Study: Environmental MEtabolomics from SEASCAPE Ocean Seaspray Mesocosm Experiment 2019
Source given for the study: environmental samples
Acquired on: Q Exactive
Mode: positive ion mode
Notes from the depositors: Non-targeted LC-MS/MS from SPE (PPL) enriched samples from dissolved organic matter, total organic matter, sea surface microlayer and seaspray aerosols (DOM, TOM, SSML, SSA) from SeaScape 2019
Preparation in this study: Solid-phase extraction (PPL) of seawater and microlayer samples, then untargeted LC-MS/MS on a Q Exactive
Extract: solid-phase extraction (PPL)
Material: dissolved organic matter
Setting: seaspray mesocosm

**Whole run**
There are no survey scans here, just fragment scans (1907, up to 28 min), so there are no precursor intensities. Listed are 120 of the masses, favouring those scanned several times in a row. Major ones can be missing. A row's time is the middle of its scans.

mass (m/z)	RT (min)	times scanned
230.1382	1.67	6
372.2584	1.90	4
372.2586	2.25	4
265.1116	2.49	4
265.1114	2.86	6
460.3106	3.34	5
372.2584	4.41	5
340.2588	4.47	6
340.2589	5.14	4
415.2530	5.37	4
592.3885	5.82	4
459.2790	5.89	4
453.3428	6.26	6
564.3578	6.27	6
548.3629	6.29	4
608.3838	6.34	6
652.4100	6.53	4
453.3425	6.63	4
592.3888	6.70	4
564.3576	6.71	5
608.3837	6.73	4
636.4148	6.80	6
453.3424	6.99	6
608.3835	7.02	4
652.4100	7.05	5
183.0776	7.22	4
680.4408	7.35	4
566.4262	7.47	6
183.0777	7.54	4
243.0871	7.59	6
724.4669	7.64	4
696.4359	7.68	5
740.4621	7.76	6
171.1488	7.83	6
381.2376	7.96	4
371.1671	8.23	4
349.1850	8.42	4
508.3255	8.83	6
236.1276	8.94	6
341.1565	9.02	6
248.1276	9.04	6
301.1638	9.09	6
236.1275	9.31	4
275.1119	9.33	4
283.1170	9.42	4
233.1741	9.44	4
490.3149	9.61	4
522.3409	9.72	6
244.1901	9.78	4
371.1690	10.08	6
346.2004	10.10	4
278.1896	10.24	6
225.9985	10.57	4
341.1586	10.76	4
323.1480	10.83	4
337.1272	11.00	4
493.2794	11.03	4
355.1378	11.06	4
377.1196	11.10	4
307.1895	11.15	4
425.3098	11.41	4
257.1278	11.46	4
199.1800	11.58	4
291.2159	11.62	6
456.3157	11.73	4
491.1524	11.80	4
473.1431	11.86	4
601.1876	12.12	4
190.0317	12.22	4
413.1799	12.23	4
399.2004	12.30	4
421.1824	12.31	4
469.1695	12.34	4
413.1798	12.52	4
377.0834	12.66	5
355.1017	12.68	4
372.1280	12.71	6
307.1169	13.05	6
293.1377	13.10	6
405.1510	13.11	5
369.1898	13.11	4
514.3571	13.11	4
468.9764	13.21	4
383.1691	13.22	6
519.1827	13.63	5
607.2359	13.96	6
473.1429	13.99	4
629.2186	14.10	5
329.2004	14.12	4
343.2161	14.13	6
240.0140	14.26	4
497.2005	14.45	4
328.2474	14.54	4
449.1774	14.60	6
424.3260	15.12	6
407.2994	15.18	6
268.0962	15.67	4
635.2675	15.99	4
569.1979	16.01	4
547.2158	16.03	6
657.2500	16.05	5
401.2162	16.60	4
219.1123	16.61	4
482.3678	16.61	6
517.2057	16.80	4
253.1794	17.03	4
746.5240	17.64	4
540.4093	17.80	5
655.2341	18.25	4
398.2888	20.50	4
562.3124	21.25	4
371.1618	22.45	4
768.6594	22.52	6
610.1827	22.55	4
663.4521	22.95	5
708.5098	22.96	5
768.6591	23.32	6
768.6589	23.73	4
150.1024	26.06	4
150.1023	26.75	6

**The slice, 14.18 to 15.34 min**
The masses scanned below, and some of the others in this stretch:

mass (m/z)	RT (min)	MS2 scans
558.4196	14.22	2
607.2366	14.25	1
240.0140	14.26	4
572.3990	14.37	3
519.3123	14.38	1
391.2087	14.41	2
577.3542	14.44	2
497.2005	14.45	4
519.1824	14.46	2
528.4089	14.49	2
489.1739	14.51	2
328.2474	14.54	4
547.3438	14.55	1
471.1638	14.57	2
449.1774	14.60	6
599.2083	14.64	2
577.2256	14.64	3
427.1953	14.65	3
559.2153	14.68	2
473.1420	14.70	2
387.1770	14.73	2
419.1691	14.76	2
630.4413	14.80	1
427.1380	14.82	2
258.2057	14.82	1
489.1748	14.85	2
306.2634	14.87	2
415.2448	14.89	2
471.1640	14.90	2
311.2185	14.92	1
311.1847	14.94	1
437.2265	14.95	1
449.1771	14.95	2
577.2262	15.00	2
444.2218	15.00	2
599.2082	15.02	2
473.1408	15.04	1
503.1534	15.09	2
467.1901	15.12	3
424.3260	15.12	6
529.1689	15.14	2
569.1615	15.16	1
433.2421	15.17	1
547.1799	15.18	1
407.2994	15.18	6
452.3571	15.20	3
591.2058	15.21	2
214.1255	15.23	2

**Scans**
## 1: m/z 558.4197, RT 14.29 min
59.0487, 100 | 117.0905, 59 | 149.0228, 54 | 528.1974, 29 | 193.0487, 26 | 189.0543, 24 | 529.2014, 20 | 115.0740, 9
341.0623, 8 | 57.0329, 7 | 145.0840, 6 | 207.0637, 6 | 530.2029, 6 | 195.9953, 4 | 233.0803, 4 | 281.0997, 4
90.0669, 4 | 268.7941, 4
[M+NH4]+ of C27H56O10, probably PPG (9), CC(O)COC(C)COC(C)COC(C)COC(C)COC(C)COC(C)COC(C)COC(C)CO. (p = 0.83). Likely class: Organooxygen compounds.
Candidates for C27H56O10 [M+NH4]+, with the chance of each: 83% PPG (9), CC(O)COC(C)COC(C)COC(C)COC(C)COC(C)COC(C)COC(C)COC(C)CO | 17% none of these

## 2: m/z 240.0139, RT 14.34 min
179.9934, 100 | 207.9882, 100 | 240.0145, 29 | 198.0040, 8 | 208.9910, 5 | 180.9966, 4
Precursor loses CH4O to 207.9882, C2H4O2 to 179.9934. [M+H]+ of C10H9NO2S2, probably methyl 2-(1,3-benzothiazol-2-ylsulfanyl)acetate, COC(=O)CSc1nc2ccccc2s1. (p = 0.80). Likely class: Benzothiazoles.
Candidates for C10H9NO2S2 [M+H]+, with the chance of each: 80% methyl 2-(1,3-benzothiazol-2-ylsulfanyl)acetate, COC(=O)CSc1nc2ccccc2s1 | 20% none of these

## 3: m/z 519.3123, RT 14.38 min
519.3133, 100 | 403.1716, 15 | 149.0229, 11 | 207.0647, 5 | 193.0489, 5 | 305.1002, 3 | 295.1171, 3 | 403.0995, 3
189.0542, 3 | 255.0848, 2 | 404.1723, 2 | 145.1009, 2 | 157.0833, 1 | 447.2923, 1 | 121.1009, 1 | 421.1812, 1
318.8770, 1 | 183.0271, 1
Best ion formula, uncertain: C24H48NaO10+. This spectrum alone may not be enough to confirm it. (p = 0.55).
Candidates for C24H48O10 [M+Na]+, with the chance of each: 18% CCCCCCCOCCOCCOCCOCCOCCOCCOCCOCCC(=O)O | 3% CC(O)COC(C)COC(C)COC(C)COC(C)COC(C)COC(C)COCCC(=O)O | 79% none of these

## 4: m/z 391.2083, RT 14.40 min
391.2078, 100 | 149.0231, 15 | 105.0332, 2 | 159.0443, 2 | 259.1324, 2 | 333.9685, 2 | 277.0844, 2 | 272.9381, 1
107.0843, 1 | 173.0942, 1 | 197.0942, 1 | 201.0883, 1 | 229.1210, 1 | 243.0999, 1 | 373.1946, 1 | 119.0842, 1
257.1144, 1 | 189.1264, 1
The ion is C20H32NaO6+. (p = 0.91)

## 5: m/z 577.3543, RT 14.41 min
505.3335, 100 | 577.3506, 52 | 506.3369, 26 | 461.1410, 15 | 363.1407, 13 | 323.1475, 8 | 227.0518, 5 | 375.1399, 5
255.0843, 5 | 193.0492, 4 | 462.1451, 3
Ion C27H54NaO11+, likely [M+Na]+ of C27H54O11; structure open. A better scan would help confirm this. (p = 0.80).
Candidates for C27H54O11 [M+Na]+, with the chance of each: 23% CC(O)COC(C)COC(C)COC(C)COC(C)COC(C)COC(C)COC(C)COCCC(=O)O | 22% CCCCCCCCOCCOCCOCCOCCOCCOCCOCCOCCOCCC(=O)O | 55% none of these

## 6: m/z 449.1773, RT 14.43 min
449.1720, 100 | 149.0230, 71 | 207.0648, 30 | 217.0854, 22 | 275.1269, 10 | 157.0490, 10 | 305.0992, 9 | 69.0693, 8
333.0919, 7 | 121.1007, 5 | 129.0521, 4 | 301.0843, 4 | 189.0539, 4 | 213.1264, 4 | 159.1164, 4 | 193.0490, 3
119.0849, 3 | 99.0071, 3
Fragments with one fitting formula: 159.1164 C12H15+, 157.0490 C7H9O4+, 121.1007 C9H13+, 69.0693 C5H9+. Ranked ion formulas (unconfirmed): C21H30NaO9+ 0.32. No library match.

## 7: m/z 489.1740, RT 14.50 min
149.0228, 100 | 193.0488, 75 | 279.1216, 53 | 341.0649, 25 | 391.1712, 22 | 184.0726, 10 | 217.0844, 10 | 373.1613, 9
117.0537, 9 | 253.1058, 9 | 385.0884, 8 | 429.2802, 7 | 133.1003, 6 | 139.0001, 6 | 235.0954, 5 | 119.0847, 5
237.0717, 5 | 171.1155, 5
Best ion formula, uncertain: C25H29O10+. (p = 0.51)

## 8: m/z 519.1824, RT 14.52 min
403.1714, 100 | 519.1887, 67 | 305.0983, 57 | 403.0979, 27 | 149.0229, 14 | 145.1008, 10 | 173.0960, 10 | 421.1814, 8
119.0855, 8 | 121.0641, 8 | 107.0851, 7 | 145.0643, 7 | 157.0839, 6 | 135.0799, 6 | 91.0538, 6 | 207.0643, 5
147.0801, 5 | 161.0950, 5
Fragments with one fitting formula: 145.1008 C11H13+, 135.0799 C9H11O+, 121.0641 C8H9O+, 119.0855 C9H11+, 107.0851 C8H11+. Formula: undetermined. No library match.

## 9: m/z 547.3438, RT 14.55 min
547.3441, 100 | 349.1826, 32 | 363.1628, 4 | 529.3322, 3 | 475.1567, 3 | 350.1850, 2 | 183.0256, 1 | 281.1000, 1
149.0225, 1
Ion C26H52NaO10+, likely [M+Na]+ of C26H52O10; structure open. (p = 0.70)

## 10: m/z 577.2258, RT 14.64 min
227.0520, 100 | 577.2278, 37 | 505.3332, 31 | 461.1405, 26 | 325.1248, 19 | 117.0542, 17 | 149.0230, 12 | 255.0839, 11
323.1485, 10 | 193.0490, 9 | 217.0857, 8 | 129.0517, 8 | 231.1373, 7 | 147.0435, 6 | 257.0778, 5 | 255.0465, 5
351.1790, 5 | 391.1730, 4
Ion C27H38NaO12+, likely [M+Na]+ of C27H38O12; structure open. A better scan would help confirm this. (p = 0.79)

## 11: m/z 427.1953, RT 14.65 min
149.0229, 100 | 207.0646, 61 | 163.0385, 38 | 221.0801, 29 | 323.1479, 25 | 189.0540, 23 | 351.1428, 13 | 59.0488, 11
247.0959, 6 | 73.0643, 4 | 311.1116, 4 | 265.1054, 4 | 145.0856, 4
Ion C21H31O9+, likely [M+H]+ of C21H30O9; structure open. (p = 0.88) Likely class: Benzene and substituted derivatives.

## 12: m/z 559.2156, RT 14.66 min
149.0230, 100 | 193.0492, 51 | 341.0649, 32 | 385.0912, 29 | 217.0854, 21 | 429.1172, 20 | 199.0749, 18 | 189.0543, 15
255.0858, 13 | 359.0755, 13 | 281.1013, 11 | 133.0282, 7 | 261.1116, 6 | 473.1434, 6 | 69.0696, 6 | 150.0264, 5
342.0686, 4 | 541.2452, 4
Fragments with one fitting formula: 69.0696 C5H9+. Ranked ion formulas (unconfirmed): C29H35O11+ 0.78. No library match.

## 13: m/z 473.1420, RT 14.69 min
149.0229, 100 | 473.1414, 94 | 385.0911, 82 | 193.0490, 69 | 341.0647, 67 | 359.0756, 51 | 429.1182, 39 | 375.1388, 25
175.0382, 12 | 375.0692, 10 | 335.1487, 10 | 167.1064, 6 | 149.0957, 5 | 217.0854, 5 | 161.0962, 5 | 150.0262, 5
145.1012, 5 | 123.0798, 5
[M+H]+ of C24H24O10; a weak lead is O=C1OCCOCCOC(=O)c2cccc(c2)C(=O)OCCOCCOC(=O)c2cccc1c2 or something close to it. (p = 0.52) Likely class: Carboxylic acids and derivatives.

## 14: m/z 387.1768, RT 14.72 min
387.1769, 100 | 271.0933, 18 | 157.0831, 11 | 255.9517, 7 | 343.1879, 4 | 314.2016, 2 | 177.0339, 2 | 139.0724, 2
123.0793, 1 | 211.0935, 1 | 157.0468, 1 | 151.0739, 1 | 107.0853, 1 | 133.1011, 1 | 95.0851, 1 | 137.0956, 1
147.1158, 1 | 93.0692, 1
Precursor loses CO2 to 343.1879. Best ion formula, uncertain: C20H28NaO6+. (p = 0.68)

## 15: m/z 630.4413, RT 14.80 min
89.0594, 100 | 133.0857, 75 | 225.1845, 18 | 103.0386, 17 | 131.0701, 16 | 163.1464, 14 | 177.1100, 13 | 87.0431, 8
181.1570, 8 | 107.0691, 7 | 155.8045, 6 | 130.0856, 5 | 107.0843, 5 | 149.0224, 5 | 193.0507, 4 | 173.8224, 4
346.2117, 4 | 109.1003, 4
[M+NH4]+ of C30H60O12; a weak lead is CCCCCCCCCC(=O)OCCOCCOCCOCCOCCOCCOCCOCCOCCOCCO or something close to it. (p = 0.51)

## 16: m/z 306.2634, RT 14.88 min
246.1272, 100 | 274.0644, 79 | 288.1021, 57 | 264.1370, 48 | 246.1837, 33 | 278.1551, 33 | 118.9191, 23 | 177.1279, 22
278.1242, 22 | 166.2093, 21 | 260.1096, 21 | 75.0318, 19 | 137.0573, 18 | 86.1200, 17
Best ion formula, uncertain: C16H36NO4+. A better scan would help confirm this.

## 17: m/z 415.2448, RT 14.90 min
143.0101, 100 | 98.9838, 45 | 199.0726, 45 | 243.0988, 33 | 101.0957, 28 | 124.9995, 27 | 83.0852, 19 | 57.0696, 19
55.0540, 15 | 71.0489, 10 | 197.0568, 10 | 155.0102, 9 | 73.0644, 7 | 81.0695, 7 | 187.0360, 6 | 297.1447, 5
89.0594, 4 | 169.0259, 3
Ion C18H40O8P+, likely [M+H]+ of C18H39O8P; structure open. (p = 0.99) Likely class: Organic phosphoric acids and derivatives.

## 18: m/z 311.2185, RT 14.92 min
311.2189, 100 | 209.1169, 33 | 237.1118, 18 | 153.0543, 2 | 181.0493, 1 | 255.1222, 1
Best ion formula, uncertain: C16H32NaO4+. Another ion of the same compound would help confirm this.

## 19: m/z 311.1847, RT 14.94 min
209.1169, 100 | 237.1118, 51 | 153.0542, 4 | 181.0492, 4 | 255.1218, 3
Ion C17H27O5+, likely [M+H]+ of C17H26O5; structure open. (p = 0.83)

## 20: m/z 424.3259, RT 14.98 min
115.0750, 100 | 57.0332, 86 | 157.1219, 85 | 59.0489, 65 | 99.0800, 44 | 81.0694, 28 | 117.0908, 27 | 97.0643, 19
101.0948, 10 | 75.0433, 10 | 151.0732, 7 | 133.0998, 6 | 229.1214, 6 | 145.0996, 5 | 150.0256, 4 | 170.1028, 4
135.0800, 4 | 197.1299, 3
Tentatively C=CCOCC(C)OCC(C)OCC(C)OCC(C)OCC(C)OCC(C)O (C21H42O7, [M+NH4]+). (p = 0.61). Likely class: Organooxygen compounds.
Candidates for C21H42O7 [M+NH4]+, with the chance of each: 61% C=CCOCC(C)OCC(C)OCC(C)OCC(C)OCC(C)OCC(C)O | 3% C=CCOC(C)COC(C)COC(C)COC(C)COC(C)COC(C)CO (in silico) | 36% none of these

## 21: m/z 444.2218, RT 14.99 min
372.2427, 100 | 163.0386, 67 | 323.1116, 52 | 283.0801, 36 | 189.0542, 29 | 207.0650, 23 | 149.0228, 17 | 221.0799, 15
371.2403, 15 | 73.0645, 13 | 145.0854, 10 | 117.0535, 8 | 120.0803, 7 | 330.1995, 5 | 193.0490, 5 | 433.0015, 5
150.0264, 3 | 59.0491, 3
Best ion formula, uncertain: C21H34NO9+. Another ion of the same compound would help confirm this. (p = 0.79)

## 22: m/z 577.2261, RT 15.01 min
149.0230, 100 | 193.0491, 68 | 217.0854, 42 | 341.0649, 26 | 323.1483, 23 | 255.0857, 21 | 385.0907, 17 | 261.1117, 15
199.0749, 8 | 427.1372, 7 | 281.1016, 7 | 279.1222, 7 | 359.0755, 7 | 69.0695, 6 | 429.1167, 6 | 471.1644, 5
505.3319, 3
Ion C29H37O12+, likely [M+H]+ of C29H36O12; structure open. (p = 0.74)

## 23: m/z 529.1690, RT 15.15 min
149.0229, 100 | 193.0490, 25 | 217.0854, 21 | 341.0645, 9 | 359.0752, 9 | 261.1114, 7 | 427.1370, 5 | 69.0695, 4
Best ion formula, uncertain: C27H29O11+. (p = 0.65)

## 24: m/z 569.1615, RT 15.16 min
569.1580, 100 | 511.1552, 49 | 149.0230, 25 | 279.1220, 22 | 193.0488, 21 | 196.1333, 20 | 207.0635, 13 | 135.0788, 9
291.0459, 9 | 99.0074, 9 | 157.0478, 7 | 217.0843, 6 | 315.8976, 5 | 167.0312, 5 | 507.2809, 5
Ion C27H30NaO12+, likely [M+Na]+ of C27H30O12; structure open. (p = 0.95)

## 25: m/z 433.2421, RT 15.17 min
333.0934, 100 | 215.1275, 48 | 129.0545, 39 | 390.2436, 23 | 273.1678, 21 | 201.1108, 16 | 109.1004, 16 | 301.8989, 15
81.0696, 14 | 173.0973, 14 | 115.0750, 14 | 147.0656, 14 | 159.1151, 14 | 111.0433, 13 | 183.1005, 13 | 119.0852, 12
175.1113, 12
The ion is C21H37O9+. A better scan would help confirm this. (p = 0.94)

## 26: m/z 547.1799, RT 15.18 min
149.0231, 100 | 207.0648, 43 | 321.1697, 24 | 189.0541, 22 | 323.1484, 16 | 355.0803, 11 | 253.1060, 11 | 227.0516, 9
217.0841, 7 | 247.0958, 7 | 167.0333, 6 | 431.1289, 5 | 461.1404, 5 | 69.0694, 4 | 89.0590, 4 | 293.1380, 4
Appears at about the same time as scan 24, and the two masses fit one molecule, C27H30O12, as [M+Na]+ there and [M+H]+ here. The ion is then C27H31O12+.

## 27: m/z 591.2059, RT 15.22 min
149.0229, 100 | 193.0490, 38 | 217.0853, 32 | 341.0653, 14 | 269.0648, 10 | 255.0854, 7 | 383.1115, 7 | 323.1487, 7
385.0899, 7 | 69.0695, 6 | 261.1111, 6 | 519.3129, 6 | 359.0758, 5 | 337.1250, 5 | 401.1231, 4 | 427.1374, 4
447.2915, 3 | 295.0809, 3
The ion is C29H35O13+. (p = 0.93)

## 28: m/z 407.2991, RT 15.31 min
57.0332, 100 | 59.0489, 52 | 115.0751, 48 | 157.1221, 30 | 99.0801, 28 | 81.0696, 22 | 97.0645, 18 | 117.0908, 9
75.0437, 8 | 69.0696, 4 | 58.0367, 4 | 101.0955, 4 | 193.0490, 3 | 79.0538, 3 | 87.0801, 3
This mass peaks at the same time as that of scan 20, and together they fit one molecule, C21H42O7, as [M+NH4]+ there and [M+H]+ here. Tentatively C=CCOCC(C)OCC(C)OCC(C)OCC(C)OCC(C)OCC(C)O (C21H42O7, [M+H]+). (p = 0.55). Likely class: Organooxygen compounds.
Candidates for C21H42O7 [M+H]+, with the chance of each: 55% C=CCOCC(C)OCC(C)OCC(C)OCC(C)OCC(C)OCC(C)O | 45% none of these

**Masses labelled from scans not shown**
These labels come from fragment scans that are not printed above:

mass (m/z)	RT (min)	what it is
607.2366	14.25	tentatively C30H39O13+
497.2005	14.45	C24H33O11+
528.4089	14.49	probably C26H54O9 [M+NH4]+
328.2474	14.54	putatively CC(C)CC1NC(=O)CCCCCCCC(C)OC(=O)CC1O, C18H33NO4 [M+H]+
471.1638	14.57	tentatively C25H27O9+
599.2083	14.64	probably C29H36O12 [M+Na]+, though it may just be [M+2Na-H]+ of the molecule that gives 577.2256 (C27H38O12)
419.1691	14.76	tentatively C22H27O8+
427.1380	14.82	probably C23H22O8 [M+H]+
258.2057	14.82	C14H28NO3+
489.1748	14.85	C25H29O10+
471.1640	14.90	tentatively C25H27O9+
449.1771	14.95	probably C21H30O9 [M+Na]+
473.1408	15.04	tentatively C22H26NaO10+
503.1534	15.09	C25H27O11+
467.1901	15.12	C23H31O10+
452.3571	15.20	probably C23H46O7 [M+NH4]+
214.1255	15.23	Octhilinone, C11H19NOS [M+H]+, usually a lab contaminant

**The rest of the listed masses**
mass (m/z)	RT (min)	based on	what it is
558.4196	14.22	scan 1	likely PPG (9), C27H56O10 [M+NH4]+, usually a lab contaminant
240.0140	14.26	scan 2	likely methyl 2-(1,3-benzothiazol-2-ylsulfanyl)acetate, C10H9NO2S2 [M+H]+, usually a lab contaminant
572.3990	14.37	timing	probably [M+NH4]+ of the molecule that gives 577.3542 (C27H54O11)
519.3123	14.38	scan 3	tentatively C24H48NaO10+
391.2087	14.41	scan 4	C20H32NaO6+
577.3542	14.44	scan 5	probably C27H54O11 [M+Na]+
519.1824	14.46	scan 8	unknown
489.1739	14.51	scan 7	tentatively C25H29O10+
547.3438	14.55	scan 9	probably C26H52O10 [M+Na]+
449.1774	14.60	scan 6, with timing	probably [M+Na]+ of the molecule that gives 427.1953 (C21H30O9)
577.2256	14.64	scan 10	probably C27H38O12 [M+Na]+
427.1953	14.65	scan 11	probably C21H30O9 [M+H]+
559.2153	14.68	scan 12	unknown
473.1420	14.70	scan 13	tentatively O=C1OCCOCCOC(=O)c2cccc(c2)C(=O)OCCOCCOC(=O)c2cccc1c2 or an isomer, C24H24O10 [M+H]+, usually a lab contaminant
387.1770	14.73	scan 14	tentatively C20H28NaO6+
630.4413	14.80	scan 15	tentatively CCCCCCCCCC(=O)OCCOCCOCCOCCOCCOCCOCCOCCOCCOCCO or an isomer, C30H60O12 [M+NH4]+, usually a lab contaminant
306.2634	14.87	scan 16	tentatively C16H36NO4+
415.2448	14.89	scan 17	probably C18H39O8P [M+H]+
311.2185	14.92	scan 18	tentatively C16H32NaO4+
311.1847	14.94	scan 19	probably C17H26O5 [M+H]+
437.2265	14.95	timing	probably [M+Na]+ of the molecule that gives 415.2448 (C18H39O8P)
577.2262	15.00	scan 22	probably C29H36O12 [M+H]+
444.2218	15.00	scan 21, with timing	probably [M+NH4]+ of the molecule that gives 449.1771 (C21H30O9)
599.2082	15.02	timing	probably [M+Na]+ of the molecule that gives 577.2262 (C29H36O12)
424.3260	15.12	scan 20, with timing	probably [M+NH4]+ of the molecule that gives 407.2994 (tentatively C=CCOCC(C)OCC(C)OCC(C)OCC(C)OCC(C)OCC(C)O), usually a lab contaminant
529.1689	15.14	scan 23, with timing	probably [M+H-H2O]+ of the molecule that gives 569.1615 (C27H30O12)
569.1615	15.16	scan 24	probably C27H30O12 [M+Na]+
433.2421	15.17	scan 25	probably C21H37O9+
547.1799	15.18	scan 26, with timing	probably [M+H]+ of the molecule that gives 569.1615 (C27H30O12)
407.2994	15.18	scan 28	tentatively C=CCOCC(C)OCC(C)OCC(C)OCC(C)OCC(C)OCC(C)O, C21H42O7 [M+H]+, usually a lab contaminant
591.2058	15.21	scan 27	C29H35O13+

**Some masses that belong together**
- At 14.44 min, 2 masses probably come from one molecule, C27H54O11: 577.3542 [M+Na]+ and 572.3990 [M+NH4]+.
- At 14.65 min, 2 masses probably come from one molecule, C21H30O9: 427.1953 [M+H]+ and 449.1774 [M+Na]+.
- At 14.89 min, 2 masses probably come from one molecule, C18H39O8P: 415.2448 [M+H]+ and 437.2265 [M+Na]+.
- At 14.95 min, 2 masses probably come from one molecule, C21H30O9: 449.1771 [M+Na]+ and 444.2218 [M+NH4]+.
- At 15.00 min, 2 masses probably come from one molecule, C29H36O12: 577.2262 [M+H]+ and 599.2082 [M+Na]+.
- At 15.16 min, 3 masses probably come from one molecule, C27H30O12: 569.1615 [M+Na]+, 547.1799 [M+H]+ and 529.1689 [M+H-H2O]+.
- At 15.18 min, 2 masses probably come from one molecule, tentatively C=CCOCC(C)OCC(C)OCC(C)OCC(C)OCC(C)OCC(C)O (C21H42O7), usually a lab contaminant: 407.2994 [M+H]+ and 424.3260 [M+NH4]+.